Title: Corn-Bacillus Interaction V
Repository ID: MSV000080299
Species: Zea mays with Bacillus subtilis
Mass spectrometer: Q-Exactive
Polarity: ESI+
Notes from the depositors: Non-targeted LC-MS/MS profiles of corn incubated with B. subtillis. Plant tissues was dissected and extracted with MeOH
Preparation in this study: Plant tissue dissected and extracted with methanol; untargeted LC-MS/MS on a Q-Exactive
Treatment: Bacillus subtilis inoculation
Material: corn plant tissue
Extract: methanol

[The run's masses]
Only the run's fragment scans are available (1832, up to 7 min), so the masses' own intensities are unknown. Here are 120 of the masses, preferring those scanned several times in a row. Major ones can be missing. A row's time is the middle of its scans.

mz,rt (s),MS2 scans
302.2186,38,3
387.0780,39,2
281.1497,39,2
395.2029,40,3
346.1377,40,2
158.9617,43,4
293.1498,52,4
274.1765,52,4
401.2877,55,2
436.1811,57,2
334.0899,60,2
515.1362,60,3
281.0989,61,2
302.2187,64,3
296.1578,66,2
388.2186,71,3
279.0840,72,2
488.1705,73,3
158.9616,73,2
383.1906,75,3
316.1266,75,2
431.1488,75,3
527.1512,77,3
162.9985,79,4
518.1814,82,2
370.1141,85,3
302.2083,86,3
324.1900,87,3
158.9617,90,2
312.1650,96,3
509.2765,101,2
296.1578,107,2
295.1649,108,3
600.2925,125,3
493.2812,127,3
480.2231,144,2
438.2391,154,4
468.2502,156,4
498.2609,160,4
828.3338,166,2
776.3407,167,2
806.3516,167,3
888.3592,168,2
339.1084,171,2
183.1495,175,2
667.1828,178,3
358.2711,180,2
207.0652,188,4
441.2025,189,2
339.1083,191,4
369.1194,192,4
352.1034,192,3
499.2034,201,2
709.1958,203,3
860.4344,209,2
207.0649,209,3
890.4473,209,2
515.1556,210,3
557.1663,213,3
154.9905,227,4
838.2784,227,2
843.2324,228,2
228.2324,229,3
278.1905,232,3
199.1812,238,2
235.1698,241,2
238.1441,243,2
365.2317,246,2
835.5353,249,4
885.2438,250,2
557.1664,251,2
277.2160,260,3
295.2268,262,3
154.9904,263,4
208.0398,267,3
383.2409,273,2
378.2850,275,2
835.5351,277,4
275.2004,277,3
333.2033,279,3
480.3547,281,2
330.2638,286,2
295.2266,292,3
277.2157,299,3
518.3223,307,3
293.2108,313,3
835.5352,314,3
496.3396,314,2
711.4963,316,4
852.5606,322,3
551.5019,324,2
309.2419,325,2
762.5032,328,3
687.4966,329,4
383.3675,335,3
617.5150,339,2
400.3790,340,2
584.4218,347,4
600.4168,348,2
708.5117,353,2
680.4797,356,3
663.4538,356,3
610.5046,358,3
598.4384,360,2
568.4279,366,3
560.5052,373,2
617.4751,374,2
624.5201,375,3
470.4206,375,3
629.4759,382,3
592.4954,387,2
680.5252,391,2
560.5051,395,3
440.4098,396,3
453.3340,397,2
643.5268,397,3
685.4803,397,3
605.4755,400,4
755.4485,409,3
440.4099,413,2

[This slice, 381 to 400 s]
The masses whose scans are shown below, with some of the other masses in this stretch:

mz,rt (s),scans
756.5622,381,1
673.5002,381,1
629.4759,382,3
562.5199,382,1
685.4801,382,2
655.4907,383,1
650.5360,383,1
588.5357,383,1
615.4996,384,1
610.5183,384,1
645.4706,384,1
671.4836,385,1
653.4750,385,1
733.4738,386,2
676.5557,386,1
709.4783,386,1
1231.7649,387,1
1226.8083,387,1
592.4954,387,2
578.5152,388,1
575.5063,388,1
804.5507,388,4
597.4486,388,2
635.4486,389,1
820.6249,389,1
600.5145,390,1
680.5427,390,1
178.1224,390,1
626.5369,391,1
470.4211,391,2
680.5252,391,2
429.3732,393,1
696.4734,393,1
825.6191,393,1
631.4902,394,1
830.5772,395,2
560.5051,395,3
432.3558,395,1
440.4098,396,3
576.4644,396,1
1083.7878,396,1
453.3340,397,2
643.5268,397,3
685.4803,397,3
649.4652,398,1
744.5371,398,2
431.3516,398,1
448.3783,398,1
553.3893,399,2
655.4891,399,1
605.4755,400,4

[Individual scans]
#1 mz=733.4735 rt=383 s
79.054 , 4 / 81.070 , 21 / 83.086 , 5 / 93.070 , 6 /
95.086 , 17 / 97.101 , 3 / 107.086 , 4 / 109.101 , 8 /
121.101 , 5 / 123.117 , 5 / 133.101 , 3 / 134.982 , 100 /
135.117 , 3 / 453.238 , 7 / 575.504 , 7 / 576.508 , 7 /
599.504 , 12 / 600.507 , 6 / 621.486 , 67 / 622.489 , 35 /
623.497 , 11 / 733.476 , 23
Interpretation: [M+Na]+ of C40H71O8P; a weak lead is CCCCCC=CCC=CCCCCCCCC(=O)OCC(COP(=O)(O)OC)OC(=O)CCCCCCCC=CCC=CCCCCC or something close to it. Confidence 0.60.
Assigned peaks: 79.054 C6H7+ | 81.070 C6H9+ | 83.086 C6H11+ | 93.070 C7H9+ | 95.086 C7H11+ | 109.101 C8H13+ | 121.101 C9H13+ | 123.117 C9H15+ | 134.982 CH5NaO4P+ | 733.476 C40H71NaO8P+ precursor

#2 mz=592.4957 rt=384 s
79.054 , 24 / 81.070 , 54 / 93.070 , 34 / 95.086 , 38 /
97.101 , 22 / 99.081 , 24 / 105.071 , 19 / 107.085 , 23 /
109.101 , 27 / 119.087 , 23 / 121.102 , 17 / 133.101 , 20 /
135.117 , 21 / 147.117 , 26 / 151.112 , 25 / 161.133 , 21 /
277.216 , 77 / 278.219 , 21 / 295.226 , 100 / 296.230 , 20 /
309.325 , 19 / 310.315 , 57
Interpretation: C36H66NO5+; most likely C36H62O5 as [M+NH4]+. No structure assigned. Confidence 0.82.
Assigned peaks: 79.054 C6H7+ | 81.070 C6H9+ | 93.070 C7H9+ | 95.086 C7H11+ | 97.101 C7H13+ | 99.081 C6H11O+ | 105.071 C8H9+ | 107.085 C8H11+ | 109.101 C8H13+ | 133.101 C10H13+ | 135.117 C10H15+ | 147.117 C11H15+ | 151.112 C10H15O+ | 161.133 C12H17+ | 277.216 C18H29O2+ | 295.226 C18H31O3+

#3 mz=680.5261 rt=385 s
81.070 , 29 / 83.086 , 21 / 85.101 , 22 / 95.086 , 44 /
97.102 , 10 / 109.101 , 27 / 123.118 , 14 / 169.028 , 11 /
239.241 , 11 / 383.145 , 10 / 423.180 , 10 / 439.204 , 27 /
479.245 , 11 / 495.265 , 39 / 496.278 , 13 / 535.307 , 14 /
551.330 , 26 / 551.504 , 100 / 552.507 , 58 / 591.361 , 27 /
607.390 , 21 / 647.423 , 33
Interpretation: [M+NH4]+ of C36H71O8P; a weak lead is CCCCCCCCCCCCCCCC(=O)OCC(COP(=O)(O)OC)OC(=O)CCCCCCCCCCCCCCC or something close to it.

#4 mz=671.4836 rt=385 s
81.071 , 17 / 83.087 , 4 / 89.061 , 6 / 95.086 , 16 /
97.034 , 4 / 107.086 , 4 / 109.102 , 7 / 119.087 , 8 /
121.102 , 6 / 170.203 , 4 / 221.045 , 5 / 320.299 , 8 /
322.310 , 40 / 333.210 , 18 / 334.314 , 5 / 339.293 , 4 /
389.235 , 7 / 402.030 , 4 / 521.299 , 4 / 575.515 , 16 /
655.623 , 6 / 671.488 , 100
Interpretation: Ion formula probably C39H68NaO7+. A better scan would help confirm this.

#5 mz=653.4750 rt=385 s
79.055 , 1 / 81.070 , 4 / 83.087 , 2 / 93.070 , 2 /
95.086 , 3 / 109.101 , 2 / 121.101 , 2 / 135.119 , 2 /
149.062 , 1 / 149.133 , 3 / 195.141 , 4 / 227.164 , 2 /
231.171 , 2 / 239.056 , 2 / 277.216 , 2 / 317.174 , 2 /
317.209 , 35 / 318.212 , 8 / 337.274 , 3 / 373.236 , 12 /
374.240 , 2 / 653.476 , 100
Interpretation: C39H66NaO6+; most likely C39H66O6 as [M+Na]+. No structure assigned. Confidence 0.74.
Assigned peaks: 81.070 C6H9+ | 83.087 C6H11+ | 93.070 C7H9+ | 95.086 C7H11+ | 109.101 C8H13+ | 121.101 C9H13+ | 149.133 C11H17+ | 227.164 C13H23O3+ | 231.171 C14H24NaO+ | 239.056 C11H11O6+ | 317.209 C18H30NaO3+ | 653.476 C39H66NaO6+ precursor

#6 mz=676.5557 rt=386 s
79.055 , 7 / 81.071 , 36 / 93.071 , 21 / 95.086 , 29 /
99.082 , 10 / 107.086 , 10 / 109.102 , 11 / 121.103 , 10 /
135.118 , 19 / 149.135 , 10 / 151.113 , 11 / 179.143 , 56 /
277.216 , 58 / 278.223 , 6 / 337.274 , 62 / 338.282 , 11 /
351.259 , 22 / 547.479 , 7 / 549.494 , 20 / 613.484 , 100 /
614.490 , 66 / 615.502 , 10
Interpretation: Ion formula probably C41H74NO6+.
Assigned peaks: 79.055 C6H7+ | 81.071 C6H9+ | 93.071 C7H9+ | 95.086 C7H11+ | 99.082 C6H11O+ | 107.086 C8H11+ | 109.102 C8H13+ | 179.143 C12H19O+ | 277.216 C18H29O2+ | 337.274 C21H37O3+ | 549.494 C38H63NO+• | 613.484 C39H65O5+ | 614.490 C39H66O5+• | 615.502 C39H67O5+ loss of C2H7NO

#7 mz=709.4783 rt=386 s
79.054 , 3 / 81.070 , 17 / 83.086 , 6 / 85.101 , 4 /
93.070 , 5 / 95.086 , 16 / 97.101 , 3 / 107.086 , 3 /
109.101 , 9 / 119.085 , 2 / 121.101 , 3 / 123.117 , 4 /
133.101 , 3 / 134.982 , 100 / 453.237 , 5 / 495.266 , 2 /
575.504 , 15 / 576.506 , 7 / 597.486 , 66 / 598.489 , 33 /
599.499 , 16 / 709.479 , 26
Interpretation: C38H71NaO8P+; most likely C38H71O8P as [M+Na]+. No structure assigned. Confidence 0.93. Likely class: Glycerophospholipids.
Assigned peaks: 81.070 C6H9+ | 83.086 C6H11+ | 93.070 C7H9+ | 95.086 C7H11+ | 109.101 C8H13+ | 123.117 C9H15+ | 134.982 CH5NaO4P+ | 453.237 C22H39NaO6P+ | 599.499 C37H68NaO4+ | 709.479 C38H71NaO8P+ precursor

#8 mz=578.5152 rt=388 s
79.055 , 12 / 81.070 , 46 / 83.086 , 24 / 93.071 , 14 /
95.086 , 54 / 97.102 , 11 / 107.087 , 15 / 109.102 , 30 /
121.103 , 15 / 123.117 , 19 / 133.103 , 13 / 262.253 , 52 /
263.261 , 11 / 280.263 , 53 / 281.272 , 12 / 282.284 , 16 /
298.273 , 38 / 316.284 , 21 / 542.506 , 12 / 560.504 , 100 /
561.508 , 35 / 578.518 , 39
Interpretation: C36H68NO4+; most likely C36H67NO4 as [M+H]+. No structure assigned. Confidence 0.96.
Assigned peaks: 79.055 C6H7+ | 81.070 C6H9+ | 83.086 C6H11+ | 93.071 C7H9+ | 95.086 C7H11+ | 97.102 C7H13+ | 107.087 C8H11+ | 109.102 C8H13+ | 123.117 C9H15+ | 262.253 C18H32N+ | 280.263 C18H34NO+ | 298.273 C18H36NO2+ | 316.284 C18H38NO3+ | 560.504 C36H66NO3+ loss of H2O | 578.518 C36H68NO4+ precursor

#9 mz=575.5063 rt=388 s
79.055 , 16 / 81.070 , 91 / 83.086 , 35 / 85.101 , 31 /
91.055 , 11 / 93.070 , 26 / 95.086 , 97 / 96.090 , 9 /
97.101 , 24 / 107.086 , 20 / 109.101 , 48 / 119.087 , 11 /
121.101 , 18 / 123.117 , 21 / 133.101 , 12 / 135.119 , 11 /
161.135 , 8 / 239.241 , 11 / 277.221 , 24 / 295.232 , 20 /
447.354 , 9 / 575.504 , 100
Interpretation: C37H67O4+; most likely C37H68O5 as [M+H-H2O]+. No structure assigned. Confidence 0.91. Likely class: Glycerolipids.
Assigned peaks: 79.055 C6H7+ | 81.070 C6H9+ | 83.086 C6H11+ | 85.101 C6H13+ | 91.055 C7H7+ | 93.070 C7H9+ | 95.086 C7H11+ | 97.101 C7H13+ | 107.086 C8H11+ | 109.101 C8H13+ | 121.101 C9H13+ | 123.117 C9H15+ | 133.101 C10H13+ | 575.504 C37H67O4+ precursor

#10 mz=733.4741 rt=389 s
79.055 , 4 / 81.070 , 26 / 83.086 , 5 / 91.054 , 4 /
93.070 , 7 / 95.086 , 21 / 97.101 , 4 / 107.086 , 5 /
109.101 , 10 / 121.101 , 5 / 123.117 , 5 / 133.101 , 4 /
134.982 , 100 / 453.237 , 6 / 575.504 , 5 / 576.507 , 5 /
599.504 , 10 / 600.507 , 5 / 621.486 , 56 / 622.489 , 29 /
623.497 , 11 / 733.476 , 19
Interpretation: [M+Na]+ of C40H71O8P; a weak lead is CCCCCC=CCC=CCCCCCCCC(=O)OCC(COP(=O)(O)OC)OC(=O)CCCCCCCC=CCC=CCCCCC or something close to it. Confidence 0.60.
Assigned peaks: 81.070 C6H9+ | 83.086 C6H11+ | 91.054 C7H7+ | 93.070 C7H9+ | 95.086 C7H11+ | 107.086 C8H11+ | 109.101 C8H13+ | 121.101 C9H13+ | 123.117 C9H15+ | 134.982 CH5NaO4P+ | 453.237 C22H39NaO6P+ | 733.476 C40H71NaO8P+ precursor

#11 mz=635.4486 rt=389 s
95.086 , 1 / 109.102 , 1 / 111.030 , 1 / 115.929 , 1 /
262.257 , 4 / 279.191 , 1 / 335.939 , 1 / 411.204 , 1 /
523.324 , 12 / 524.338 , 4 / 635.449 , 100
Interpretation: C35H64NaO8+; most likely C35H64O8 as [M+Na]+. No structure assigned. A better scan would help confirm this. Confidence 0.72.
Assigned peaks: 95.086 C7H11+ | 109.102 C8H13+ | 111.030 C2H7O5+ | 523.324 C27H48NaO8+ | 635.449 C35H64NaO8+ precursor

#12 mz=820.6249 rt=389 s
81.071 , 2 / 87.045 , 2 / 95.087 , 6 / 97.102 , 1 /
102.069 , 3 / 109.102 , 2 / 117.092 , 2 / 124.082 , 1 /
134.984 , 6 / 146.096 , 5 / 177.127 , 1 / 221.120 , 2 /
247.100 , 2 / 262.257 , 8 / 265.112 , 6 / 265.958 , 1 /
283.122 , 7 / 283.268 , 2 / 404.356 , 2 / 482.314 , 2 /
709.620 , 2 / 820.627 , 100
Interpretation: Ion formula probably C48H87NO7P+. A better scan would help confirm this. Confidence 0.72.
Assigned peaks: 81.071 C6H9+ | 87.045 C4H7O2+ | 97.102 C7H13+ | 109.102 C8H13+ | 117.092 C6H13O2+ | 134.984 C3H4O4P+ | 146.096 C10H12N+ | 177.127 C12H17O+ | 221.120 C16H15N+• | 247.100 C17H13NO+• | 265.112 C17H15NO2+• | 283.122 C17H17NO3+• | 820.627 C48H87NO7P+ precursor

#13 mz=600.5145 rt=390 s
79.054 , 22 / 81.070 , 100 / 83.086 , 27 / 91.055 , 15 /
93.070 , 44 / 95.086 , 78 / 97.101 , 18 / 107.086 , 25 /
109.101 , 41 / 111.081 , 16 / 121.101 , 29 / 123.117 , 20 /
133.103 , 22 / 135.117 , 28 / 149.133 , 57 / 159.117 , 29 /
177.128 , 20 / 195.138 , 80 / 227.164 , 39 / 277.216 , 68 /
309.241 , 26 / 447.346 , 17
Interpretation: By mass alone: 159.117 C12H15+, 149.133 C11H17+, 135.117 C10H15+, 123.117 C9H15+, 121.101 C9H13+, 109.101 C8H13+, 107.086 C8H11+, 97.101 C7H13+, 95.086 C7H11+, 93.070 C7H9+, 91.055 C7H7+, 83.086 C6H11+, 81.070 C6H9+, 79.054 C6H7+. Formula: undetermined. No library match.

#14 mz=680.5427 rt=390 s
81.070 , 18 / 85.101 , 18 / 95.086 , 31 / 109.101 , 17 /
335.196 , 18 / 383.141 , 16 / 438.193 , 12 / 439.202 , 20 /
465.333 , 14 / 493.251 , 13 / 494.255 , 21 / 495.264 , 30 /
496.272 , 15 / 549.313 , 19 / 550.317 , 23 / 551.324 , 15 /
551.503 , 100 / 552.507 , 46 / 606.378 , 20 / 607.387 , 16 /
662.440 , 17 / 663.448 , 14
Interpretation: Neutral losses: C5H7NO3 to 551.503. By mass alone: 109.101 C8H13+, 95.086 C7H11+, 85.101 C6H13+, 81.070 C6H9+. Formula: undetermined. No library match.

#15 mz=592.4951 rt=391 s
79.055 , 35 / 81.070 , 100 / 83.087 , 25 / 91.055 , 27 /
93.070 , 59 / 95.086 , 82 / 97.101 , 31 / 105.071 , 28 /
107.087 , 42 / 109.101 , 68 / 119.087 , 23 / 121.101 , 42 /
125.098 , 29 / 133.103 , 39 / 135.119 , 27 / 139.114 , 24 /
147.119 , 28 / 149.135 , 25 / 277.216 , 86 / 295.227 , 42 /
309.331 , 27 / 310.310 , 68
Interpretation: Ion formula probably C36H66NO5+. Confidence 0.55.
Assigned peaks: 79.055 C6H7+ | 81.070 C6H9+ | 83.087 C6H11+ | 91.055 C7H7+ | 93.070 C7H9+ | 95.086 C7H11+ | 97.101 C7H13+ | 105.071 C8H9+ | 109.101 C8H13+ | 121.101 C9H13+ | 277.216 C18H29O2+ | 295.227 C18H31O3+ | 310.310 C20H40NO+

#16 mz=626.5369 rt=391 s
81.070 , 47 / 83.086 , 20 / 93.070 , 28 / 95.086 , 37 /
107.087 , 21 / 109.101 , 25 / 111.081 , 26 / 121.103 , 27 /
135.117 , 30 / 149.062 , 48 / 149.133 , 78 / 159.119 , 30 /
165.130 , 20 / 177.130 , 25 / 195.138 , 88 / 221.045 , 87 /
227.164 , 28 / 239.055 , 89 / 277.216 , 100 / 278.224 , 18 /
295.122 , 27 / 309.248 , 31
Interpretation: C37H72NO6+; most likely C37H68O6 as [M+NH4]+. No structure assigned. Confidence 0.72.
Assigned peaks: 81.070 C6H9+ | 83.086 C6H11+ | 93.070 C7H9+ | 95.086 C7H11+ | 107.087 C8H11+ | 109.101 C8H13+ | 111.081 C7H11O+ | 135.117 C10H15+ | 149.133 C11H17+ | 195.138 C12H19O2+ | 227.164 C13H23O3+ | 277.216 C18H29O2+ | 278.224 C18H30O2+•

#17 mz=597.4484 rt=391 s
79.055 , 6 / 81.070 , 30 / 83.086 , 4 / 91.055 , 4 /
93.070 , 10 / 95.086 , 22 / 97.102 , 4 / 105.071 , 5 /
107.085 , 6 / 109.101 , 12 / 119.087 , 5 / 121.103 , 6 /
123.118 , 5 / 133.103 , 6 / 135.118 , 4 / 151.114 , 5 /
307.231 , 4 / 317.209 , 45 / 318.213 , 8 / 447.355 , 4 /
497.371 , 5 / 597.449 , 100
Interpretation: Appears at about the same time as scan 2, and together they fit one molecule, C36H62O5, as [M+NH4]+ there and [M+Na]+ here. That would make the ion C36H62NaO5+.
Candidates for C36H62O5 [M+Na]+, with the chance of each: 0.27 CCCCCC=CCC=CCCCCCCCC(=O)OOOC(=O)CCCCCCCC=CCC=CCCCCC | 0.73 something else
Assigned peaks: 79.055 C6H7+ | 81.070 C6H9+ | 83.086 C6H11+ | 91.055 C7H7+ | 93.070 C7H9+ | 95.086 C7H11+ | 97.102 C7H13+ | 105.071 C8H9+ | 107.085 C8H11+ | 109.101 C8H13+ | 317.209 C18H30NaO3+ | 597.449 C36H62NaO5+ precursor

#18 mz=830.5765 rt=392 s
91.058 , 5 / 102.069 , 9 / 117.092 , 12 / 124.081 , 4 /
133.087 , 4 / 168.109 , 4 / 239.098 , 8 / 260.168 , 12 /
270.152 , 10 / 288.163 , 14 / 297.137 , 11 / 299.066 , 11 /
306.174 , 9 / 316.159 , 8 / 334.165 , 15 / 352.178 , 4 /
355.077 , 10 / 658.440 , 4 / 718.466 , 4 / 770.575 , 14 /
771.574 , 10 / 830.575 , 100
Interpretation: By mass alone: 133.087 C6H13O3+. Formula: undetermined. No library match.

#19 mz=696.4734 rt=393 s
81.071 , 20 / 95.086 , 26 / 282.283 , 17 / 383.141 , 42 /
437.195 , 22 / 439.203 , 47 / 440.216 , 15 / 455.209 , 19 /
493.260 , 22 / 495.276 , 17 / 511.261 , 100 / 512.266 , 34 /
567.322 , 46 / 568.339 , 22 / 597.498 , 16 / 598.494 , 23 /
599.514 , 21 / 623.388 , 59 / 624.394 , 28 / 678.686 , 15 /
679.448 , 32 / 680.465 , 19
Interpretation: Neutral losses: NH3 to 679.448, H3PO4 to 598.494. By mass alone: 95.086 C7H11+, 81.071 C6H9+. Formula: undetermined. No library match.

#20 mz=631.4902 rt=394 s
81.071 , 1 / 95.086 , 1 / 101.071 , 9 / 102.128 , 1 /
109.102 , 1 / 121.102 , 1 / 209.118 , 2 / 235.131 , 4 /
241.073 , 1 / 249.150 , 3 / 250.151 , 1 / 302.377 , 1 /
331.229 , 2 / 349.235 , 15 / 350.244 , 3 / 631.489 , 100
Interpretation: Elutes with scan 16, and together they fit one molecule, C37H68O6, as [M+NH4]+ there and [M+Na]+ here. That would make the ion C37H68NaO6+.
Assigned peaks: 81.071 C6H9+ | 95.086 C7H11+ | 109.102 C8H13+ | 209.118 C12H17O3+ | 235.131 C12H20NaO3+ | 249.150 C15H21O3+ | 331.229 C21H31O3+ | 349.235 C19H34NaO4+ | 631.489 C37H68NaO6+ precursor

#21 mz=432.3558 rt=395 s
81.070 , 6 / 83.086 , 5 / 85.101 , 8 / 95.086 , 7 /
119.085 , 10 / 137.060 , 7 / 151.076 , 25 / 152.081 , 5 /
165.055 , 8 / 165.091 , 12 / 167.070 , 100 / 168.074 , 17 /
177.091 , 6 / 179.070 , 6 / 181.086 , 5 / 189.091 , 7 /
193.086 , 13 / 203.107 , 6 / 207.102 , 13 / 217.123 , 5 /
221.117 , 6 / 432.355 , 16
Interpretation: By mass alone: 119.085 C9H11+, 95.086 C7H11+, 85.101 C6H13+, 83.086 C6H11+, 81.070 C6H9+. Formula: undetermined. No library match.

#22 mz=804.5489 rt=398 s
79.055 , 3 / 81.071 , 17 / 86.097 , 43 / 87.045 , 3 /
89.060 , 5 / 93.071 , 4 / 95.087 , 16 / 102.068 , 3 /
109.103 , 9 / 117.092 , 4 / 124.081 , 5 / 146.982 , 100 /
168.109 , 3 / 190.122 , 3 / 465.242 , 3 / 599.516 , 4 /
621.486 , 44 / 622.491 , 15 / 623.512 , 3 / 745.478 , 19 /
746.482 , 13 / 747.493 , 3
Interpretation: Tentatively the lipid PC 36:4 (C44H80NO8P, [M+Na]+). Confidence 0.58.
Assigned peaks: 81.071 C6H9+ | 86.097 C5H12N+ | 93.071 C7H9+ | 95.087 C7H11+ | 146.982 C2H5NaO4P+ | 745.478 C41H71NaO8P+ loss of C3H9N | 746.482 C41H72NaO8P+•

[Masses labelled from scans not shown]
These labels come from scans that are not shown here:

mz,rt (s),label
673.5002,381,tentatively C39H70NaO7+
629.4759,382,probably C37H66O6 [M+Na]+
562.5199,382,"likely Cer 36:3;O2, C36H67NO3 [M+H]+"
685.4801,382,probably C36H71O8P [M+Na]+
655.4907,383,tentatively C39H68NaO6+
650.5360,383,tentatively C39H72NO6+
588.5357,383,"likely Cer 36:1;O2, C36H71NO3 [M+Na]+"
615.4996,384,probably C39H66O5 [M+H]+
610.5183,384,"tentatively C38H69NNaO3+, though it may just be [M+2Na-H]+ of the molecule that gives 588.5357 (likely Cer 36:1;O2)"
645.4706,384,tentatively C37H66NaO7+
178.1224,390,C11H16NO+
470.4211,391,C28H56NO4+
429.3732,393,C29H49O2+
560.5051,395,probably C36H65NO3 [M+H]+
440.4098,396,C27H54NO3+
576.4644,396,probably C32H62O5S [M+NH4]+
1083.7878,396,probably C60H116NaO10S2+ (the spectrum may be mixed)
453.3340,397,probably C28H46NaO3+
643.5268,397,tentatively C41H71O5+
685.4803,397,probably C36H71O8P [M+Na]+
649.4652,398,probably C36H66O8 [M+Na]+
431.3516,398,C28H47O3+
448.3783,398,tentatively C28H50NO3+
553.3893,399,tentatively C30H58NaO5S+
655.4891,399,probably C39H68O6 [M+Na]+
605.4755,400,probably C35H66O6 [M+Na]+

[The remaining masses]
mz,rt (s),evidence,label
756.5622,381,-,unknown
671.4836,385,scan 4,tentatively C39H68NaO7+
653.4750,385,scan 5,probably C39H66O6 [M+Na]+
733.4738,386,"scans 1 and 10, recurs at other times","tentatively CCCCCC=CCC=CCCCCCCCC(=O)OCC(COP(=O)(O)OC)OC(=O)CCCCCCCC=CCC=CCCCCC or an isomer, C40H71O8P [M+Na]+ (perhaps background, or a peak's tail)"
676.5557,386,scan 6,tentatively C41H74NO6+
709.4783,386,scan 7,probably C38H71O8P [M+Na]+
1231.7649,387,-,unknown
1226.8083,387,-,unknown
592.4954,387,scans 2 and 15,probably C36H62O5 [M+NH4]+
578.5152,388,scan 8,probably C36H67NO4 [M+H]+
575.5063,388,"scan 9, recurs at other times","probably C37H68O5 [M+H-H2O]+ (perhaps background, or a peak's tail)"
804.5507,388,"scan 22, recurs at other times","tentatively PC 36:4, C44H80NO8P [M+Na]+ (perhaps background, or a peak's tail)"
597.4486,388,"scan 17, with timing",probably [M+Na]+ of the molecule that gives 592.4954 (C36H62O5)
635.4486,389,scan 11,probably C35H64O8 [M+Na]+
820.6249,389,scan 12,tentatively C48H87NO7P+
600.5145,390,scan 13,unknown
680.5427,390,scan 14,unknown
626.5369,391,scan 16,probably C37H68O6 [M+NH4]+
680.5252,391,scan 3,"tentatively CCCCCCCCCCCCCCCC(=O)OCC(COP(=O)(O)OC)OC(=O)CCCCCCCCCCCCCCC or an isomer, C36H71O8P [M+NH4]+"
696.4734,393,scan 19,unknown
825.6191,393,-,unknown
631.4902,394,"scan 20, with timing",probably [M+Na]+ of the molecule that gives 626.5369 (C37H68O6)
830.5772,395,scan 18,unknown
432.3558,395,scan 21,unknown
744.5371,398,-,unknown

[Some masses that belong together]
- At 387 s, 2 masses probably come from one molecule, C36H62O5: 592.4954 [M+NH4]+ and 597.4486 [M+Na]+.
- At 391 s, 2 masses probably come from one molecule, C37H68O6: 626.5369 [M+NH4]+ and 631.4902 [M+Na]+.